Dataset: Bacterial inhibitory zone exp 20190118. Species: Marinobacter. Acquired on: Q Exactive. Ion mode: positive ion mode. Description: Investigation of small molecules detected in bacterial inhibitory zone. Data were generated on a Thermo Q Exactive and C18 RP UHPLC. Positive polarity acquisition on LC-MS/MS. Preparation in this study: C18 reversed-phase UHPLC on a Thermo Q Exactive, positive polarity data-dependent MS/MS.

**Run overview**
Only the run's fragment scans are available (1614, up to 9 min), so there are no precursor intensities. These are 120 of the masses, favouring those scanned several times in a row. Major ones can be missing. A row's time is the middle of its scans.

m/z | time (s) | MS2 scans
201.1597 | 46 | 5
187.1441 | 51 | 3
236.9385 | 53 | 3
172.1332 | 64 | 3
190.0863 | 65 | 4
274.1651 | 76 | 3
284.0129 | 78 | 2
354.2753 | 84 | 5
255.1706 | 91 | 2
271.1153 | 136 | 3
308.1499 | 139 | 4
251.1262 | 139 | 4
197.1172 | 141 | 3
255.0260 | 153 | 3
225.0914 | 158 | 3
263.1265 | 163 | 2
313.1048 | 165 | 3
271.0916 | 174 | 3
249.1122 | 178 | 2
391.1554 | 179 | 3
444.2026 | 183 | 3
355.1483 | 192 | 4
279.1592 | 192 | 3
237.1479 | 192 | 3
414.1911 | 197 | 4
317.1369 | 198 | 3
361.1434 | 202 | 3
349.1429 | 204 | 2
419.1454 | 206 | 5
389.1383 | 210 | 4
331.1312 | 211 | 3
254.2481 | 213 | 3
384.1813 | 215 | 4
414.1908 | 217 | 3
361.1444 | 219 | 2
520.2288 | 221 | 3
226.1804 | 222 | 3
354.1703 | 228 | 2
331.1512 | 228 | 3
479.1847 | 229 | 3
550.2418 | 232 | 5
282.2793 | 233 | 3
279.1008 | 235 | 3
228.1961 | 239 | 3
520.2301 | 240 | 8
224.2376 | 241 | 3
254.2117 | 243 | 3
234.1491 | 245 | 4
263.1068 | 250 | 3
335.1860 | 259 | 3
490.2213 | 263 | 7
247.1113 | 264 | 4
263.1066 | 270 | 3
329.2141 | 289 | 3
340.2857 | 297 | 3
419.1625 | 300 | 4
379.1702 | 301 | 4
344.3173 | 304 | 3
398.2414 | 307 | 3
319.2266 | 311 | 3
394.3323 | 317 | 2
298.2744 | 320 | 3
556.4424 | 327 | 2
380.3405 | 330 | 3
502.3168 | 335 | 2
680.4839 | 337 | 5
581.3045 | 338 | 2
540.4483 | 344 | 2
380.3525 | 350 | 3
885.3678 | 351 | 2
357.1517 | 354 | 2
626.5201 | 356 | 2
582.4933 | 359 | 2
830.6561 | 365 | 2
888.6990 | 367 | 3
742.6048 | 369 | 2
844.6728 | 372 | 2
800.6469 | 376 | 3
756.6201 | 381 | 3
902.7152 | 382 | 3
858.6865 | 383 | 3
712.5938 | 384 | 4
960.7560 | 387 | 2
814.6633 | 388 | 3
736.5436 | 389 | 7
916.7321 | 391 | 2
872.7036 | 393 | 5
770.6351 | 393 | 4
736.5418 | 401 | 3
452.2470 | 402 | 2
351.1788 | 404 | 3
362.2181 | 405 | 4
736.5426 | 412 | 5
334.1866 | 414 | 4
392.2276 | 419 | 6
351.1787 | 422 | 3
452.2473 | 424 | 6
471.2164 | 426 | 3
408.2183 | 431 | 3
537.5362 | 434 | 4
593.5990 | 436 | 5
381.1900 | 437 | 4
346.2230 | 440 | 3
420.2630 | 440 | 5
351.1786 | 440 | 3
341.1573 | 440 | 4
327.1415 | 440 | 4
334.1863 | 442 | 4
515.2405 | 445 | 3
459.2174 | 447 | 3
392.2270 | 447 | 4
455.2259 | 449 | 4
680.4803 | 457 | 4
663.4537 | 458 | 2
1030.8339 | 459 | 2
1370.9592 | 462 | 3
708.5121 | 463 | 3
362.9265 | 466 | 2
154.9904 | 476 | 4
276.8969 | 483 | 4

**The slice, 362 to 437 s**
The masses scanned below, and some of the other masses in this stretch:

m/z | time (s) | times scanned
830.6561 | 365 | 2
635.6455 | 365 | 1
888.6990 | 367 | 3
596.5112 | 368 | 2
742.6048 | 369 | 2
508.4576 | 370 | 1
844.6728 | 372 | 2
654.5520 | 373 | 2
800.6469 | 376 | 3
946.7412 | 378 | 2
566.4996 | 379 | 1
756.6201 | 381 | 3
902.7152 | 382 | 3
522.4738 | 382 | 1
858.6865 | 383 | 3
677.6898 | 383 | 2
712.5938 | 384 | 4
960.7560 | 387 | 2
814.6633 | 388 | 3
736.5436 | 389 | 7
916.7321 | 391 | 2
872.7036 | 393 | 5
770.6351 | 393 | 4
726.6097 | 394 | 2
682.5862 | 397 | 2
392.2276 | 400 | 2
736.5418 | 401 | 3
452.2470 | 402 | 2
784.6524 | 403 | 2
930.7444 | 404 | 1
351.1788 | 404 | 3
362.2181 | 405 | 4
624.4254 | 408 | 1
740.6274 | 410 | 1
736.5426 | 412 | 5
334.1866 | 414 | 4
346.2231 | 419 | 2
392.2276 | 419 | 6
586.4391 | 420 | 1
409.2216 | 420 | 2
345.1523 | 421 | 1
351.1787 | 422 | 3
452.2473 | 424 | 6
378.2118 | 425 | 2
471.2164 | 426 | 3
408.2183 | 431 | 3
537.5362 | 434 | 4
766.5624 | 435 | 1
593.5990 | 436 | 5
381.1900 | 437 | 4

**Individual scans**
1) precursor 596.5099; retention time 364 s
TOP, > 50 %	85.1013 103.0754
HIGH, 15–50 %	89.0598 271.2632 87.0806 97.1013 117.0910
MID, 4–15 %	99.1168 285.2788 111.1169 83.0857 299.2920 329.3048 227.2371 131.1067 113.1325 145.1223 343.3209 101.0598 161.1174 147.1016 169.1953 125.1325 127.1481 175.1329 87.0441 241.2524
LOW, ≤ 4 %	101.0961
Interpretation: Tentatively CCCCCCCCCCCCCCCOCC(C)OCC(C)OCC(C)OCCOCCOCCOCCO or a related isomer (C32H66O8, [M+NH4]+). Estimated probability 0.51. Likely class: Organooxygen compounds.
Fragment ions: 83.0857 = C6H11+; 85.1013 = C6H13+; 87.0441 = C4H7O2+; 87.0806 = C5H11O+; 97.1013 = C7H13+; 99.1168 = C7H15+; 101.0598 = C5H9O2+; 103.0754 = C5H11O2+; 111.1169 = C8H15+; 113.1325 = C8H17+; 117.0910 = C6H13O2+; 125.1325 = C9H17+; 127.1481 = C9H19+; 131.1067 = C7H15O2+; 145.1223 = C8H17O2+; 147.1016 = C7H15O3+; 161.1174 = C8H17O3+; 169.1953 = C12H25+; 175.1329 = C9H19O3+; 227.2371 = C15H31O+; 241.2524 = C16H33O+; 271.2632 = C17H35O2+; 285.2788 = C18H37O2+

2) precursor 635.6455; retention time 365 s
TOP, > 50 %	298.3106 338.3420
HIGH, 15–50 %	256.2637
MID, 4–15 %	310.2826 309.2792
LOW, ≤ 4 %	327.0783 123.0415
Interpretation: Ranked ion formulas (unconfirmed): C41H83N2O2+ 0.55. The first would be C41H82N2O2 as [M+H]+. If C41H83N2O2+: peaks explained: 338.3420 C22H44NO+, 309.2792 C20H37O2+, 298.3106 C19H40NO+, 256.2637 C16H34NO+. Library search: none.

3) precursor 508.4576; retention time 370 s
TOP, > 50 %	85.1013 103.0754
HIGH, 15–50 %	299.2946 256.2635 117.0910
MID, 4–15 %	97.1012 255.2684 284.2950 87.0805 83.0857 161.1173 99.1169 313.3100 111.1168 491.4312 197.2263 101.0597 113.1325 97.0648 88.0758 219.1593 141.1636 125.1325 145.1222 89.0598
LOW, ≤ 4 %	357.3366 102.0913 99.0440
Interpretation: C28H62NO6+; most likely C28H58O6 as [M+NH4]+. No structure assigned. Estimated probability 0.90.
Fragment ions: 83.0857 = C6H11+; 85.1013 = C6H13+; 87.0805 = C5H11O+; 97.0648 = C6H9O+; 97.1012 = C7H13+; 99.1169 = C7H15+; 101.0597 = C5H9O2+; 103.0754 = C5H11O2+; 111.1168 = C8H15+; 113.1325 = C8H17+; 117.0910 = C6H13O2+; 125.1325 = C9H17+; 141.1636 = C10H21+; 145.1222 = C8H17O2+; 161.1173 = C8H17O3+; 197.2263 = C14H29+; 219.1593 = C11H23O4+; 255.2684 = C17H35O+; 256.2635 = C16H34NO+; 491.4312 = C28H59O6+

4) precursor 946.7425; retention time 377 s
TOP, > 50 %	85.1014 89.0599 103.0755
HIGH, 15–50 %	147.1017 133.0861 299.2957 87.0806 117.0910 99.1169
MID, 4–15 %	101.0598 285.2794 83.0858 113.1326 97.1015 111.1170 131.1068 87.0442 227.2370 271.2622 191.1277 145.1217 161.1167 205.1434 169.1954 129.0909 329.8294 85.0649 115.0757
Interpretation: Low-mass fragments fit 169.1954 C12H25+, 113.1326 C8H17+, 111.1170 C8H15+, 99.1169 C7H15+, 97.1015 C7H13+, 89.0599 C4H9O2+, 87.0442 C4H7O2+, 85.1014 C6H13+, 83.0858 C6H11+. No confident formula. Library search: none.

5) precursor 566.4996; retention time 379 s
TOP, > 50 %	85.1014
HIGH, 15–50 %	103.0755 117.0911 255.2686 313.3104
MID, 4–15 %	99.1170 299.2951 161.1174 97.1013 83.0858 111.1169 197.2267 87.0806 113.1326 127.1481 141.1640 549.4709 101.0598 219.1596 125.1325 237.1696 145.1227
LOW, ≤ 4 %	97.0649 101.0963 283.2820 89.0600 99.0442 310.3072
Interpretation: C31H68NO7+; most likely C31H64O7 as [M+NH4]+. No structure assigned. This scan alone may not settle the call. Estimated probability 0.90.
Fragment ions: 83.0858 = C6H11+; 85.1014 = C6H13+; 87.0806 = C5H11O+; 97.1013 = C7H13+; 99.1170 = C7H15+; 101.0598 = C5H9O2+; 103.0755 = C5H11O2+; 111.1169 = C8H15+; 113.1326 = C8H17+; 117.0911 = C6H13O2+; 125.1325 = C9H17+; 127.1481 = C9H19+; 141.1640 = C10H21+; 145.1227 = C8H17O2+; 161.1174 = C8H17O3+; 197.2267 = C14H29+; 219.1596 = C11H23O4+; 237.1696 = C11H25O5+; 255.2686 = C17H35O+; 299.2951 = C19H39O2+; 549.4709 = C31H65O7+

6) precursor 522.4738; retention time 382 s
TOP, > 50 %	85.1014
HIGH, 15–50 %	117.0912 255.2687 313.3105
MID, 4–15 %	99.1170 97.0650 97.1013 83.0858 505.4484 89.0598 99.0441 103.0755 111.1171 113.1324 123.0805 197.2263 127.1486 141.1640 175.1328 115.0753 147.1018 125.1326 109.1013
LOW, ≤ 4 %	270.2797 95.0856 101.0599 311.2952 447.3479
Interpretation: C29H64NO6+; most likely C29H60O6 as [M+NH4]+. No structure assigned. This scan alone may not settle the call. Estimated probability 0.73.
Candidates for C29H60O6 [M+NH4]+, with the chance of each: CCCCCCCCCCCCCCOCC(C)OCC(C)OCC(C)OCC(C)OCC(C)O (in silico) (13%); none of these (87%)
Fragment ions: 83.0858 = C6H11+; 85.1014 = C6H13+; 97.0650 = C6H9O+; 97.1013 = C7H13+; 99.0441 = C5H7O2+; 99.1170 = C7H15+; 103.0755 = C5H11O2+; 109.1013 = C8H13+; 111.1171 = C8H15+; 113.1324 = C8H17+; 115.0753 = C6H11O2+; 117.0912 = C6H13O2+; 123.0805 = C8H11O+; 125.1326 = C9H17+; 127.1486 = C9H19+; 141.1640 = C10H21+; 147.1018 = C7H15O3+; 175.1328 = C9H19O3+; 197.2263 = C14H29+; 255.2687 = C17H35O+; 505.4484 = C29H61O6+

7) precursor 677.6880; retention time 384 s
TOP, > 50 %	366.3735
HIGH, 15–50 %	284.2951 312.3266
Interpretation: Ranked ion formulas (unconfirmed): C44H89N2O2+ 0.54. The first would be C44H88N2O2 as [M+H]+. If C44H89N2O2+: peaks explained: 366.3735 C24H48NO+, 312.3266 C20H42NO+, 284.2951 C18H38NO+. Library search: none.

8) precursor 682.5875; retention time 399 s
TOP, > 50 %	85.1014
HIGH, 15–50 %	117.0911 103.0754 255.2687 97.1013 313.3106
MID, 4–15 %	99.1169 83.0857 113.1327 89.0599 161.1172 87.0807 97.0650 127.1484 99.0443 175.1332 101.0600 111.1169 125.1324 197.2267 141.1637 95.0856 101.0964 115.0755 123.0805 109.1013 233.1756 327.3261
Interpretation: Low-mass fragments fit 141.1637 C10H21+, 127.1484 C9H19+, 125.1324 C9H17+, 113.1327 C8H17+, 111.1169 C8H15+, 109.1013 C8H13+, 99.1169 C7H15+, 97.1013 C7H13+, 95.0856 C7H11+, 89.0599 C4H9O2+, 85.1014 C6H13+, 83.0857 C6H11+. Ranked ion formulas (unconfirmed): C41H81NO4P+ 0.17. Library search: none.

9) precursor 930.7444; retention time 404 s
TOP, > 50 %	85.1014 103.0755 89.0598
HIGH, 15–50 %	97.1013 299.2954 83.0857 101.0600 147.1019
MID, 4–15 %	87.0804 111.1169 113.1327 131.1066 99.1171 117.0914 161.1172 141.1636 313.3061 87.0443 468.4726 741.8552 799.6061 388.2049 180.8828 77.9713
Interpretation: Low-mass fragments fit 141.1636 C10H21+, 113.1327 C8H17+, 111.1169 C8H15+, 99.1171 C7H15+, 97.1013 C7H13+, 89.0598 C4H9O2+, 87.0443 C4H7O2+, 85.1014 C6H13+, 83.0857 C6H11+. No confident formula. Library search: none.

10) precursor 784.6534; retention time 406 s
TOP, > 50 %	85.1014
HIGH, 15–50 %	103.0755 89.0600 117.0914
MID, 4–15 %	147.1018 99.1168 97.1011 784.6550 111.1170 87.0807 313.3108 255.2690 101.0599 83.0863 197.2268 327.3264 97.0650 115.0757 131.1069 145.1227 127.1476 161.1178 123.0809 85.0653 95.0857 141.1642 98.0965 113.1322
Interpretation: Low-mass fragments fit 161.1178 C8H17O3+, 127.1476 C9H19+, 111.1170 C8H15+, 99.1168 C7H15+, 97.1011 C7H13+, 95.0857 C7H11+, 89.0600 C4H9O2+, 85.1014 C6H13+, 83.0863 C6H11+. No confident formula. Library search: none.

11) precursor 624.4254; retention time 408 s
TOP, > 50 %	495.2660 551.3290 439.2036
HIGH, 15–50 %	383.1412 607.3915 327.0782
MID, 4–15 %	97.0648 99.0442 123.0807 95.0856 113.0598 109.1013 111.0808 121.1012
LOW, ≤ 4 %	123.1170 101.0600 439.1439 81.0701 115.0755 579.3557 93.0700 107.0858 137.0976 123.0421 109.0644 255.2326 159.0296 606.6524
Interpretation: Low-mass fragments fit 109.1013 C8H13+, 95.0856 C7H11+. No confident formula. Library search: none.

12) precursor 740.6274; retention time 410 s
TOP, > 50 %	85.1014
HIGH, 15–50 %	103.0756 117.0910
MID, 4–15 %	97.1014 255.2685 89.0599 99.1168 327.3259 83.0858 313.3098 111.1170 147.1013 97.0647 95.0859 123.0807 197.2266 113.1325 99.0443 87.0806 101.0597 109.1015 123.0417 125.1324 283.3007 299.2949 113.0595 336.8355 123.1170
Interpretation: Ion formula probably C40H86NO10+. Estimated probability 0.51.
Fragment ions: 83.0858 = C6H11+; 85.1014 = C6H13+; 87.0806 = C5H11O+; 95.0859 = C7H11+; 97.0647 = C6H9O+; 97.1014 = C7H13+; 99.0443 = C5H7O2+; 99.1168 = C7H15+; 101.0597 = C5H9O2+; 103.0756 = C5H11O2+; 109.1015 = C8H13+; 111.1170 = C8H15+; 113.0595 = C6H9O2+; 113.1325 = C8H17+; 117.0910 = C6H13O2+; 123.0807 = C8H11O+; 123.1170 = C9H15+; 125.1324 = C9H17+; 147.1013 = C7H15O3+; 197.2266 = C14H29+; 255.2685 = C17H35O+; 283.3007 = C19H39O+; 299.2949 = C19H39O2+; 313.3098 = C20H41O2+; 327.3259 = C21H43O2+

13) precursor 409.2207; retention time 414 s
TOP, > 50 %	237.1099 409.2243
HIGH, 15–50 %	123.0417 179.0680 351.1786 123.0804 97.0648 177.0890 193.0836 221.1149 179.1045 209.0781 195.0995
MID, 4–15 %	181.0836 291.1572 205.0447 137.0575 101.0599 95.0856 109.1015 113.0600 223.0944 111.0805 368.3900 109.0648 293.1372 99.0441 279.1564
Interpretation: Low-mass fragments fit 109.1015 C8H13+, 95.0856 C7H11+. No confident formula. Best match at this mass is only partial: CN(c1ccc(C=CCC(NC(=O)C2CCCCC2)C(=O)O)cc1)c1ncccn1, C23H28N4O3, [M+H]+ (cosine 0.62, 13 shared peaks).

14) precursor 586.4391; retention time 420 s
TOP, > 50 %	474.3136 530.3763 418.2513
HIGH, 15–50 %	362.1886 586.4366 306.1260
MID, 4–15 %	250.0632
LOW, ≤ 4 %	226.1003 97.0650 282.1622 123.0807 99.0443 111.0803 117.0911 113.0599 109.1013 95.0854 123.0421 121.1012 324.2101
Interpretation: C36H61NO3P+; most likely C36H60NO3P as [M+H]+. No structure assigned. Estimated probability 0.81. Likely class: Benzene and substituted derivatives.
Candidates for C36H60NO3P [M+H]+, with the chance of each: CCCCN(CCCC)P(=O)(Oc1ccc(C(C)(C)C)cc1C(C)(C)C)Oc1ccc(C(C)(C)C)cc1C(C)(C)C (in silico) (11%); CC(C)(C)c1cc(C(C)(C)C)c(OP(N)(=O)Oc2c(C(C)(C)C)cc(C(C)(C)C)cc2C(C)(C)C)c(C(C)(C)C)c1 (in silico) (3%); none of these (86%)
Fragment ions: 250.0632 = C12H13NO3P+; 362.1886 = C20H29NO3P+; 418.2513 = C24H37NO3P+; 474.3136 = C28H45NO3P+; 530.3763 = C32H53NO3P+; 586.4366 = C36H61NO3P+ (precursor)

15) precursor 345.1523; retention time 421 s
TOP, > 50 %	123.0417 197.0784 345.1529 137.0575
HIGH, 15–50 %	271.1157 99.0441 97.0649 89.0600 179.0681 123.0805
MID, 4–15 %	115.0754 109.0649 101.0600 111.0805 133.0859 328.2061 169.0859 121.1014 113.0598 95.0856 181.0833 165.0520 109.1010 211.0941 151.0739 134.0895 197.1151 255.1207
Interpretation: C14H26NaO8+; most likely C14H26O8 as [M+Na]+. No structure assigned. Estimated probability 0.74.
Fragment ions: 89.0600 = C4H9O2+; 95.0856 = C7H11+; 97.0649 = C6H9O+; 99.0441 = C5H7O2+; 101.0600 = C5H9O2+; 109.0649 = C7H9O+; 109.1010 = C8H13+; 111.0805 = C7H11O+; 113.0598 = C6H9O2+; 115.0754 = C6H11O2+; 121.1014 = C9H13+; 123.0417 = C5H8NaO2+; 123.0805 = C8H11O+; 133.0859 = C6H13O3+; 137.0575 = C6H10NaO2+; 151.0739 = C7H12NaO2+; 165.0520 = C7H10NaO3+; 169.0859 = C9H13O3+; 179.0681 = C8H12NaO3+; 181.0833 = C8H14NaO3+; 197.0784 = C8H14NaO4+; 197.1151 = C9H18NaO3+; 211.0941 = C9H16NaO4+; 255.1207 = C11H20NaO5+; 271.1157 = C11H20NaO6+; 345.1529 = C14H26NaO8+ (precursor)

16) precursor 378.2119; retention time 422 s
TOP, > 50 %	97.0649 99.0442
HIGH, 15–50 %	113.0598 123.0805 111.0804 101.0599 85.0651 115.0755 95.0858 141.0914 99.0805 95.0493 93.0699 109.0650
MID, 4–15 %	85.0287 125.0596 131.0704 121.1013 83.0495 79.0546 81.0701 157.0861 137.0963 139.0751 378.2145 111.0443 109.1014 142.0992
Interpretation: Ion formula probably C17H32NO8+. Estimated probability 0.57.
Fragment ions: 79.0546 = C6H7+; 81.0701 = C6H9+; 83.0495 = C5H7O+; 85.0287 = C4H5O2+; 85.0651 = C5H9O+; 93.0699 = C7H9+; 95.0493 = C6H7O+; 95.0858 = C7H11+; 97.0649 = C6H9O+; 99.0442 = C5H7O2+; 99.0805 = C6H11O+; 101.0599 = C5H9O2+; 109.0650 = C7H9O+; 109.1014 = C8H13+; 111.0443 = C6H7O2+; 111.0804 = C7H11O+; 113.0598 = C6H9O2+; 115.0755 = C6H11O2+; 121.1013 = C9H13+; 123.0805 = C8H11O+; 125.0596 = C7H9O2+; 131.0704 = C6H11O3+; 137.0963 = C9H13O+; 139.0751 = C8H11O2+; 141.0914 = C8H13O2+; 157.0861 = C8H13O3+; 378.2145 = C17H32NO8+ (precursor)

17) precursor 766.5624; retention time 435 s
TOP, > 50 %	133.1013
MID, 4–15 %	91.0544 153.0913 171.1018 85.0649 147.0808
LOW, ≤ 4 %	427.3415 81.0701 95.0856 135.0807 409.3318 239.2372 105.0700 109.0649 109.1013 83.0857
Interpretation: Low-mass fragments fit 133.1013 C10H13+, 91.0544 C7H7+. No confident formula. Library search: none.

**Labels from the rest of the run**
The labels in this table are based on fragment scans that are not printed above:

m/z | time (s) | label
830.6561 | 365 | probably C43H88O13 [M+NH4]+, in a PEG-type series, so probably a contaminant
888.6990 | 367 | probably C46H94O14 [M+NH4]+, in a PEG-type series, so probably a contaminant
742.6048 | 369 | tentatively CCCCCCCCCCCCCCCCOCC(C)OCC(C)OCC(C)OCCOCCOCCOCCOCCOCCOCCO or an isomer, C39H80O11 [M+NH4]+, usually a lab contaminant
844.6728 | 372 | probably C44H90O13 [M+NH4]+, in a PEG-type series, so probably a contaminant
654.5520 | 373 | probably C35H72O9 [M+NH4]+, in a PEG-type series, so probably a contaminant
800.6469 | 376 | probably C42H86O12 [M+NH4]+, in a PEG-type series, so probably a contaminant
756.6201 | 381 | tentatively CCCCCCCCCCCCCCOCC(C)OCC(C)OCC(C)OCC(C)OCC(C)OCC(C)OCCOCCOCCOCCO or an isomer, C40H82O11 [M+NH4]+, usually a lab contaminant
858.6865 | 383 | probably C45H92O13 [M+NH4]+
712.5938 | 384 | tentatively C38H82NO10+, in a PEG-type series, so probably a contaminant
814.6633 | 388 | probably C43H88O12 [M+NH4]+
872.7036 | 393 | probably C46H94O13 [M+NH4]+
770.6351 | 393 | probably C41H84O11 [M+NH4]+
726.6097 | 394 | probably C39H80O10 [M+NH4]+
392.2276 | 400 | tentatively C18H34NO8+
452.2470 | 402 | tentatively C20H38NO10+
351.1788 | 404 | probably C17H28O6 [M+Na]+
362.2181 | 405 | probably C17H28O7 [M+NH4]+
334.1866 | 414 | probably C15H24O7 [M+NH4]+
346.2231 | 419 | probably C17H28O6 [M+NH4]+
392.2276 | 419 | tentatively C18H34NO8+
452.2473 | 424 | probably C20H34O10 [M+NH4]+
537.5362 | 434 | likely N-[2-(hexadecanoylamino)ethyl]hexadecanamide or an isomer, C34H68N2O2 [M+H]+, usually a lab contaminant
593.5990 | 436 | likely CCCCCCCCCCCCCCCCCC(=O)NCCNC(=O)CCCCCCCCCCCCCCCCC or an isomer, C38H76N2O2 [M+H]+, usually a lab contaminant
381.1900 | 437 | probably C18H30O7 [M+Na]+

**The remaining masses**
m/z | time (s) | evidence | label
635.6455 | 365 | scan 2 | unknown
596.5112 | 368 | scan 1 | tentatively CCCCCCCCCCCCCCCOCC(C)OCC(C)OCC(C)OCCOCCOCCOCCO or an isomer, C32H66O8 [M+NH4]+, usually a lab contaminant
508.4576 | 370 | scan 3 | probably C28H58O6 [M+NH4]+, in a PEG-type series, so probably a contaminant
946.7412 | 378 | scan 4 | unknown
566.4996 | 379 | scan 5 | probably C31H64O7 [M+NH4]+, in a PEG-type series, so probably a contaminant
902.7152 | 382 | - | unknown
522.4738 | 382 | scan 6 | probably C29H60O6 [M+NH4]+, in a PEG-type series, so probably a contaminant
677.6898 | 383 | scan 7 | unknown
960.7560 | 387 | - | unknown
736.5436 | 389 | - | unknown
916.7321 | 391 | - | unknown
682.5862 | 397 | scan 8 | unknown
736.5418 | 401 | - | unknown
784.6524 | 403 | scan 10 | unknown
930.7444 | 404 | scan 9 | unknown
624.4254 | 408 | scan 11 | unknown
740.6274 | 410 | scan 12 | tentatively C40H86NO10+
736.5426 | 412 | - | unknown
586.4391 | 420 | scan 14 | probably C36H60NO3P [M+H]+
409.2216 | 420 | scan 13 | unknown
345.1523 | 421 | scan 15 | probably C14H26O8 [M+Na]+
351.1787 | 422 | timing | probably [M+Na]+ of the molecule that gives 346.2231 (C17H28O6)
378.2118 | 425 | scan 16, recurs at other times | tentatively C17H32NO8+ (perhaps background, or a peak's tail)
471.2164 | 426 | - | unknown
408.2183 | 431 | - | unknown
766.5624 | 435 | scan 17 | unknown

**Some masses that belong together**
- At 419 s, 2 masses probably come from one molecule, C17H28O6: 346.2231 [M+NH4]+ and 351.1787 [M+Na]+.